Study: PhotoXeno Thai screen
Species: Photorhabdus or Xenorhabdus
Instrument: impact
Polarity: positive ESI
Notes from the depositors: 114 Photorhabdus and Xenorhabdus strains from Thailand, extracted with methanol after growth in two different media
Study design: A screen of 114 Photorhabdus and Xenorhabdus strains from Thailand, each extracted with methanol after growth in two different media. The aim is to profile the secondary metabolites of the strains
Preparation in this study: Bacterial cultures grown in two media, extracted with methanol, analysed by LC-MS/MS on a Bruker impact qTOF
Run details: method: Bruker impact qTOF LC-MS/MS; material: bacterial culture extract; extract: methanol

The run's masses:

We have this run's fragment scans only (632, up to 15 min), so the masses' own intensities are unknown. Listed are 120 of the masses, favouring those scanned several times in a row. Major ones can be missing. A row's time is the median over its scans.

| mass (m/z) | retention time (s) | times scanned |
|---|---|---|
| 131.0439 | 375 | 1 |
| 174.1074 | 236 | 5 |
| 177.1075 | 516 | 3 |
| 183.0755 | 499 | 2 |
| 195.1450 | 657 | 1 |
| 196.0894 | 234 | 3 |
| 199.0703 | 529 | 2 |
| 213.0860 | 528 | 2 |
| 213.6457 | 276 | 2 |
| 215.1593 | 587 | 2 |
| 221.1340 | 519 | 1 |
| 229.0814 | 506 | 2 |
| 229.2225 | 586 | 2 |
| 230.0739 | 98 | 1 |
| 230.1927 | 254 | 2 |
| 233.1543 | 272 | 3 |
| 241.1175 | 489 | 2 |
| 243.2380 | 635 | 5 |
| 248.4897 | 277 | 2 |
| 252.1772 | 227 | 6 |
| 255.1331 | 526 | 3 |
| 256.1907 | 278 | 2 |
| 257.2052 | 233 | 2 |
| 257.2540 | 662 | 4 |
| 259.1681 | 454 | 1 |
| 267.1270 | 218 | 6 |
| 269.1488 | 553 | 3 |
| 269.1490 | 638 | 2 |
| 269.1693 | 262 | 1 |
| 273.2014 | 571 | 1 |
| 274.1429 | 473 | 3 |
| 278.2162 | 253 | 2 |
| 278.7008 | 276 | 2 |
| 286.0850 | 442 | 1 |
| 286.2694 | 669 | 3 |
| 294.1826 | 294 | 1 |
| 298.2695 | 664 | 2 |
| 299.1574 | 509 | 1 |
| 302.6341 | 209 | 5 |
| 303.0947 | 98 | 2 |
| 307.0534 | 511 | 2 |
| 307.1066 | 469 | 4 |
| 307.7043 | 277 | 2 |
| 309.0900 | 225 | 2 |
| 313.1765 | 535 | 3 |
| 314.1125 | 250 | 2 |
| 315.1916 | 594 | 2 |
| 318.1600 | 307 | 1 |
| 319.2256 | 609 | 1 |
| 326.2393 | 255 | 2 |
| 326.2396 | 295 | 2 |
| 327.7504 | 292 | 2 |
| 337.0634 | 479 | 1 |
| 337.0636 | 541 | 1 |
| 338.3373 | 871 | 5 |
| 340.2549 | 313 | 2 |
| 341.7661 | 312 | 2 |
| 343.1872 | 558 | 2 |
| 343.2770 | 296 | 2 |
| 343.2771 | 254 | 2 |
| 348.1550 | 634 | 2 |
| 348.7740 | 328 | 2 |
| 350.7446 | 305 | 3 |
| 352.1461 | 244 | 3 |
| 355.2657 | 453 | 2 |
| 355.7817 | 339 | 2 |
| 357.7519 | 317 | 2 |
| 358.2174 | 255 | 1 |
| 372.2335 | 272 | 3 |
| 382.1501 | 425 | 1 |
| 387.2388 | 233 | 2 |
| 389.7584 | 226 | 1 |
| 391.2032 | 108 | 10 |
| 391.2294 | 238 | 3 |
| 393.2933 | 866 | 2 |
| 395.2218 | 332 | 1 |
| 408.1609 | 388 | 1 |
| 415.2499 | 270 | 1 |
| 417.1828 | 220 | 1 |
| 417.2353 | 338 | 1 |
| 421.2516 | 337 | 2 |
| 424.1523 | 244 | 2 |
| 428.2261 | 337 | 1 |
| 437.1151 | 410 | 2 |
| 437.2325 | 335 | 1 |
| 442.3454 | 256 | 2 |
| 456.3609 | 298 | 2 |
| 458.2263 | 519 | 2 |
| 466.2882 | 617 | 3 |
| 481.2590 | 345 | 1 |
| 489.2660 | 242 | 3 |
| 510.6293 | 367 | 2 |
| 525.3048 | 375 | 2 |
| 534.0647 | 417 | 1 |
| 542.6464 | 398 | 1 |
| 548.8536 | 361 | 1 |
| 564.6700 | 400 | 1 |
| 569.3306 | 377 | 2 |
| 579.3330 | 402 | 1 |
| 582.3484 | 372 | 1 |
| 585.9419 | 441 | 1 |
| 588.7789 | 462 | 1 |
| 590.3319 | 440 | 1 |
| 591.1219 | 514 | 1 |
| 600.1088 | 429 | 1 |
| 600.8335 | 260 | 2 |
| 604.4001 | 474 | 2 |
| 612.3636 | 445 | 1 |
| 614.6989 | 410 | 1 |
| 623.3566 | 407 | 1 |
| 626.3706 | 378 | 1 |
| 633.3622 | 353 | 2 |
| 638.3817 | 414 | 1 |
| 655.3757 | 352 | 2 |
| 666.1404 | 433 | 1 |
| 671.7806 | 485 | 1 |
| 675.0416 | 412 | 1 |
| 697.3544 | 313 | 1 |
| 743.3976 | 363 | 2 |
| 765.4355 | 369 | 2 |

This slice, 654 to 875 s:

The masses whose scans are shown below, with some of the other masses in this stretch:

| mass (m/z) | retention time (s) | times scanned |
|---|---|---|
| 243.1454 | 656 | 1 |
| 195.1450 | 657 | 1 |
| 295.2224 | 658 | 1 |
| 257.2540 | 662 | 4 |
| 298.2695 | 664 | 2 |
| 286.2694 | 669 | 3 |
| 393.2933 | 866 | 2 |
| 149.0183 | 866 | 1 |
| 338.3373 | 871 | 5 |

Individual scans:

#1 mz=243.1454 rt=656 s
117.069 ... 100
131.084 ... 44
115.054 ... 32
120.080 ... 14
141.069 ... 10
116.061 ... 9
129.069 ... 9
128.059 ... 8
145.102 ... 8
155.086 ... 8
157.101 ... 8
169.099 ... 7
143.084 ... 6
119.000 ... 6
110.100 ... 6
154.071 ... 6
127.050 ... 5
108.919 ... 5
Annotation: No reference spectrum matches. Tentative formulas, best first: C15H19N2O+ 0.12.

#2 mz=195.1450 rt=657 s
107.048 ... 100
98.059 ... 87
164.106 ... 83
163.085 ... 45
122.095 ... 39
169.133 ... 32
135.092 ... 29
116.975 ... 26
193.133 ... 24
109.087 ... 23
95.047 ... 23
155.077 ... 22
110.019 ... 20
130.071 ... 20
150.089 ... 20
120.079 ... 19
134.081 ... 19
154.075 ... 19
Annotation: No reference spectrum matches. No confident formula.

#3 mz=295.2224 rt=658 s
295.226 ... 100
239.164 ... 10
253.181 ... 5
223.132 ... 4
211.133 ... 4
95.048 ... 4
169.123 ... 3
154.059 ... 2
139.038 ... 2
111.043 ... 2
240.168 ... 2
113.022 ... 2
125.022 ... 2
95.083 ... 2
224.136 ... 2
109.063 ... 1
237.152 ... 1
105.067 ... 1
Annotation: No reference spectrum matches. Tentative formulas, best first: C18H31O3+ 0.33.

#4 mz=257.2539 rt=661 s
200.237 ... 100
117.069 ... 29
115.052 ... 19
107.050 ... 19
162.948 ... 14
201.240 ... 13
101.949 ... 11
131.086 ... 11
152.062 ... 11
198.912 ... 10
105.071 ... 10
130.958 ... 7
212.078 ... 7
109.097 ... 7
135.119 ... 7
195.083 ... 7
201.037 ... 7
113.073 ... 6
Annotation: Ion formula probably C15H33N2O+. A better scan would help confirm this.

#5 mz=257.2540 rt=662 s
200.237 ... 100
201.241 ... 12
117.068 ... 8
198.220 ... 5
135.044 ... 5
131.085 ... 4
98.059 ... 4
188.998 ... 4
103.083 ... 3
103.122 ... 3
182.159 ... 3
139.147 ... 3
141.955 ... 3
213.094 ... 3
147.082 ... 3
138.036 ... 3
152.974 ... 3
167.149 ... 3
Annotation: Ion formula probably C15H33N2O+. A better scan would help confirm this. (p = 0.68).
Fragment ions: 98.059 = C5H8NO+; 198.220 = C13H28N+ (loss of C2H5NO); 200.237 = C13H30N+ (loss of C2H3NO)

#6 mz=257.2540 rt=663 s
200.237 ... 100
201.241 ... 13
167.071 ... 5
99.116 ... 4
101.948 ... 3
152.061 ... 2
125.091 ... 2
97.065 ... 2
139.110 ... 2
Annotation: Likely formula C15H32N2O ([M+H]+, ion C15H33N2O+). A better scan would help confirm this. (p = 0.72).
Fragment ions: 200.237 = C13H30N+ (loss of C2H3NO)

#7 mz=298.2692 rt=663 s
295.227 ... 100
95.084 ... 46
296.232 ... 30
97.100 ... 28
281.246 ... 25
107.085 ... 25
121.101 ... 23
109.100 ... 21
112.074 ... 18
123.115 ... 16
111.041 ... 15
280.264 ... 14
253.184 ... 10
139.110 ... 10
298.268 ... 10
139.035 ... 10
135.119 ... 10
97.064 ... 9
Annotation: The ion is C18H36NO2+. A better scan would help confirm this. (p = 0.93).
Fragment ions: 95.084 = C7H11+; 97.064 = C6H9O+; 97.100 = C7H13+; 107.085 = C8H11+; 109.100 = C8H13+; 112.074 = C6H10NO+; 121.101 = C9H13+; 123.115 = C9H15+; 139.110 = C9H15O+; 280.264 = C18H34NO+ (loss of H2O); 281.246 = C18H33O2+ (loss of NH3)

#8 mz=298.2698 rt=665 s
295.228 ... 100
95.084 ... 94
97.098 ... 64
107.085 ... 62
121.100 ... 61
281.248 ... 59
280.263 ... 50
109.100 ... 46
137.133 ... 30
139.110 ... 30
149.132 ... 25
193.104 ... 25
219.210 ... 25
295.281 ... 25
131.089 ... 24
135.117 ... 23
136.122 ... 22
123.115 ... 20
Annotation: Ion formula probably C18H36NO2+. (p = 0.83).
Fragment ions: 95.084 = C7H11+; 107.085 = C8H11+; 109.100 = C8H13+; 121.100 = C9H13+; 123.115 = C9H15+; 135.117 = C10H15+; 137.133 = C10H17+; 139.110 = C9H15O+; 149.132 = C11H17+; 219.210 = C16H27+; 280.263 = C18H34NO+ (loss of H2O); 281.248 = C18H33O2+ (loss of NH3)

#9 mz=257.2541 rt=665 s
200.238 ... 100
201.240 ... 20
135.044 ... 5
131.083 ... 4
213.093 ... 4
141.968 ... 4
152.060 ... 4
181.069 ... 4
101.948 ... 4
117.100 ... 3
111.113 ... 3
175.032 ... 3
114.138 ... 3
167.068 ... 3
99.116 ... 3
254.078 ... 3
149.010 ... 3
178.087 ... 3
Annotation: Likely formula C15H32N2O ([M+H]+, ion C15H33N2O+). A better scan would help confirm this. (p = 0.72).
Fragment ions: 200.238 = C13H30N+ (loss of C2H3NO)

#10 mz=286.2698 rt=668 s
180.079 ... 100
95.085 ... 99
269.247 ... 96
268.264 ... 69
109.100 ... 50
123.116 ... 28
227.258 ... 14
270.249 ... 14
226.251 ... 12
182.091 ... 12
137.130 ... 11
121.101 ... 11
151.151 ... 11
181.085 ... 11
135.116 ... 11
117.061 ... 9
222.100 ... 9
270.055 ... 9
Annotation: Ion formula probably C17H36NO2+. (p = 0.71).
Fragment ions: 95.085 = C7H11+; 109.100 = C8H13+; 121.101 = C9H13+; 123.116 = C9H15+; 135.116 = C10H15+; 137.130 = C10H17+; 226.251 = C15H32N+ (loss of C2H4O2); 268.264 = C17H34NO+ (loss of H2O); 269.247 = C17H33O2+ (loss of NH3)

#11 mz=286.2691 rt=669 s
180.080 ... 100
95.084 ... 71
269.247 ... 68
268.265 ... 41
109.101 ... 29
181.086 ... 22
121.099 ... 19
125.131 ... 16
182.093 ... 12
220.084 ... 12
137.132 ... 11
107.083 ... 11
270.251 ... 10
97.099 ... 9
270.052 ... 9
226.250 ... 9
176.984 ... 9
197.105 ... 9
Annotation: Ion formula probably C17H36NO2+. (p = 0.71).
Fragment ions: 95.084 = C7H11+; 107.083 = C8H11+; 109.101 = C8H13+; 121.099 = C9H13+; 125.131 = C9H17+; 137.132 = C10H17+; 226.250 = C15H32N+ (loss of C2H4O2); 268.265 = C17H34NO+ (loss of H2O); 269.247 = C17H33O2+ (loss of NH3)

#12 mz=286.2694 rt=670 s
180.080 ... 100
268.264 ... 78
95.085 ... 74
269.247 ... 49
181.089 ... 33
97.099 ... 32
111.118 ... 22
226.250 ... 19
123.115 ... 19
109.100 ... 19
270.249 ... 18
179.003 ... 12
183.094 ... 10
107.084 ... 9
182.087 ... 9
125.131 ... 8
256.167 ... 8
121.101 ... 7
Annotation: Ion formula probably C17H36NO2+. (p = 0.71).
Fragment ions: 95.085 = C7H11+; 97.099 = C7H13+; 107.084 = C8H11+; 109.100 = C8H13+; 111.118 = C8H15+; 121.101 = C9H13+; 123.115 = C9H15+; 125.131 = C9H17+; 226.250 = C15H32N+ (loss of C2H4O2); 268.264 = C17H34NO+ (loss of H2O); 269.247 = C17H33O2+ (loss of NH3)

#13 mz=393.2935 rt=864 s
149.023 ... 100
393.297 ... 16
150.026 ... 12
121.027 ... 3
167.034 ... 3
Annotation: Likely formula C22H42O4 ([M+Na]+, ion C22H42NaO4+).

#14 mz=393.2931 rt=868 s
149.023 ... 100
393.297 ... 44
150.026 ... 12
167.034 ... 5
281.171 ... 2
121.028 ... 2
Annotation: Likely formula C22H42O4 ([M+Na]+, ion C22H42NaO4+).

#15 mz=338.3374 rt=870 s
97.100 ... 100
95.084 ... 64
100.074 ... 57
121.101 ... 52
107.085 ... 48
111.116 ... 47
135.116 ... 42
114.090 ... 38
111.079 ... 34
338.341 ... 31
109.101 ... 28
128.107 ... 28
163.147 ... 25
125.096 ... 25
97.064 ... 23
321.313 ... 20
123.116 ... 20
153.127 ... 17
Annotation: A weak lead: FA 22:1 amide, C22H43NO, [M+H]+. (p = 0.50).
Fragment ions: 95.084 = C7H11+; 97.064 = C6H9O+; 97.100 = C7H13+; 100.074 = C5H10NO+; 107.085 = C8H11+; 109.101 = C8H13+; 111.079 = C7H11O+; 111.116 = C8H15+; 114.090 = C6H12NO+; 121.101 = C9H13+; 123.116 = C9H15+; 125.096 = C8H13O+; 128.107 = C7H14NO+; 135.116 = C10H15+; 153.127 = C10H17O+; 163.147 = C12H19+; 321.313 = C22H41O+ (loss of NH3); 338.341 = C22H44NO+ precursor

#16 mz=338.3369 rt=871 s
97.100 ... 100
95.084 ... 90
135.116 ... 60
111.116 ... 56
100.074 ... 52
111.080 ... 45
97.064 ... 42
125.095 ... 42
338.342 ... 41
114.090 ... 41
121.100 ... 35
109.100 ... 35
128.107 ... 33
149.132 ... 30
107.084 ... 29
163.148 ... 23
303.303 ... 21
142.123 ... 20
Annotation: A weak lead: FA 22:1 amide, C22H43NO, [M+H]+. (p = 0.51).
Fragment ions: 95.084 = C7H11+; 97.064 = C6H9O+; 97.100 = C7H13+; 100.074 = C5H10NO+; 107.084 = C8H11+; 109.100 = C8H13+; 111.080 = C7H11O+; 111.116 = C8H15+; 114.090 = C6H12NO+; 121.100 = C9H13+; 125.095 = C8H13O+; 128.107 = C7H14NO+; 135.116 = C10H15+; 142.123 = C8H16NO+; 149.132 = C11H17+; 163.148 = C12H19+; 303.303 = C22H39+ (loss of H2O + NH3); 338.342 = C22H44NO+ precursor

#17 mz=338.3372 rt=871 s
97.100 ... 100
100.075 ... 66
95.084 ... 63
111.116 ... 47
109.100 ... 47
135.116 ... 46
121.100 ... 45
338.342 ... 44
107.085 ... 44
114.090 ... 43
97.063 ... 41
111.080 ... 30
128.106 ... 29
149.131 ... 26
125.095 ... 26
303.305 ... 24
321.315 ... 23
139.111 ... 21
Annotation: A weak lead: FA 22:1 amide, C22H43NO, [M+H]+. (p = 0.51).
Fragment ions: 95.084 = C7H11+; 97.063 = C6H9O+; 97.100 = C7H13+; 100.075 = C5H10NO+; 107.085 = C8H11+; 109.100 = C8H13+; 111.080 = C7H11O+; 111.116 = C8H15+; 114.090 = C6H12NO+; 121.100 = C9H13+; 125.095 = C8H13O+; 128.106 = C7H14NO+; 135.116 = C10H15+; 139.111 = C9H15O+; 149.131 = C11H17+; 303.305 = C22H39+ (loss of H2O + NH3); 321.315 = C22H41O+ (loss of NH3); 338.342 = C22H44NO+ precursor

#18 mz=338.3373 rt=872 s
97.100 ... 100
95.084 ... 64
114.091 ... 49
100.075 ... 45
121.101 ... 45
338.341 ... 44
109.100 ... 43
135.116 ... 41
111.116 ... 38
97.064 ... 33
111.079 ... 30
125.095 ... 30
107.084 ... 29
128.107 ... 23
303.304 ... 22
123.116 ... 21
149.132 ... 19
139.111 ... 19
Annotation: A weak lead: FA 22:1 amide, C22H43NO, [M+H]+. (p = 0.51).
Fragment ions: 95.084 = C7H11+; 97.064 = C6H9O+; 97.100 = C7H13+; 100.075 = C5H10NO+; 107.084 = C8H11+; 109.100 = C8H13+; 111.079 = C7H11O+; 111.116 = C8H15+; 114.091 = C6H12NO+; 121.101 = C9H13+; 123.116 = C9H15+; 125.095 = C8H13O+; 128.107 = C7H14NO+; 135.116 = C10H15+; 139.111 = C9H15O+; 149.132 = C11H17+; 303.304 = C22H39+ (loss of H2O + NH3); 338.341 = C22H44NO+ precursor

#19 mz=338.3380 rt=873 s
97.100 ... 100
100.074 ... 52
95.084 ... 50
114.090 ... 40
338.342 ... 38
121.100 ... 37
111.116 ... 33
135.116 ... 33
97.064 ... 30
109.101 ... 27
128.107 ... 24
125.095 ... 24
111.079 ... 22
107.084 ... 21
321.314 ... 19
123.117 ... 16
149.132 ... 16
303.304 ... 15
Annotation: A weak lead: FA 22:1 amide, C22H43NO, [M+H]+. (p = 0.51).
Fragment ions: 95.084 = C7H11+; 97.064 = C6H9O+; 97.100 = C7H13+; 100.074 = C5H10NO+; 107.084 = C8H11+; 109.101 = C8H13+; 111.079 = C7H11O+; 111.116 = C8H15+; 114.090 = C6H12NO+; 121.100 = C9H13+; 123.117 = C9H15+; 125.095 = C8H13O+; 128.107 = C7H14NO+; 135.116 = C10H15+; 149.132 = C11H17+; 303.304 = C22H39+ (loss of H2O + NH3); 321.314 = C22H41O+ (loss of NH3); 338.342 = C22H44NO+ precursor

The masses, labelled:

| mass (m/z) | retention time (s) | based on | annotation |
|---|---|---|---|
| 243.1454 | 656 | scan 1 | unassigned |
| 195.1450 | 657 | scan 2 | unassigned |
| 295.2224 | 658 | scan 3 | unassigned |
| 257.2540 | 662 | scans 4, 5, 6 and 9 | probably C15H32N2O [M+H]+ |
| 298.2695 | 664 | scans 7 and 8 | probably C18H36NO2+ |
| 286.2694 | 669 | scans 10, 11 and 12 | tentatively C17H36NO2+ |
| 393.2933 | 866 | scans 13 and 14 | probably C22H42O4 [M+Na]+ |
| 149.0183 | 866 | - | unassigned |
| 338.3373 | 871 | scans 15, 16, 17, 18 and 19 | tentatively FA 22:1 amide, C22H43NO [M+H]+, usually a lab contaminant |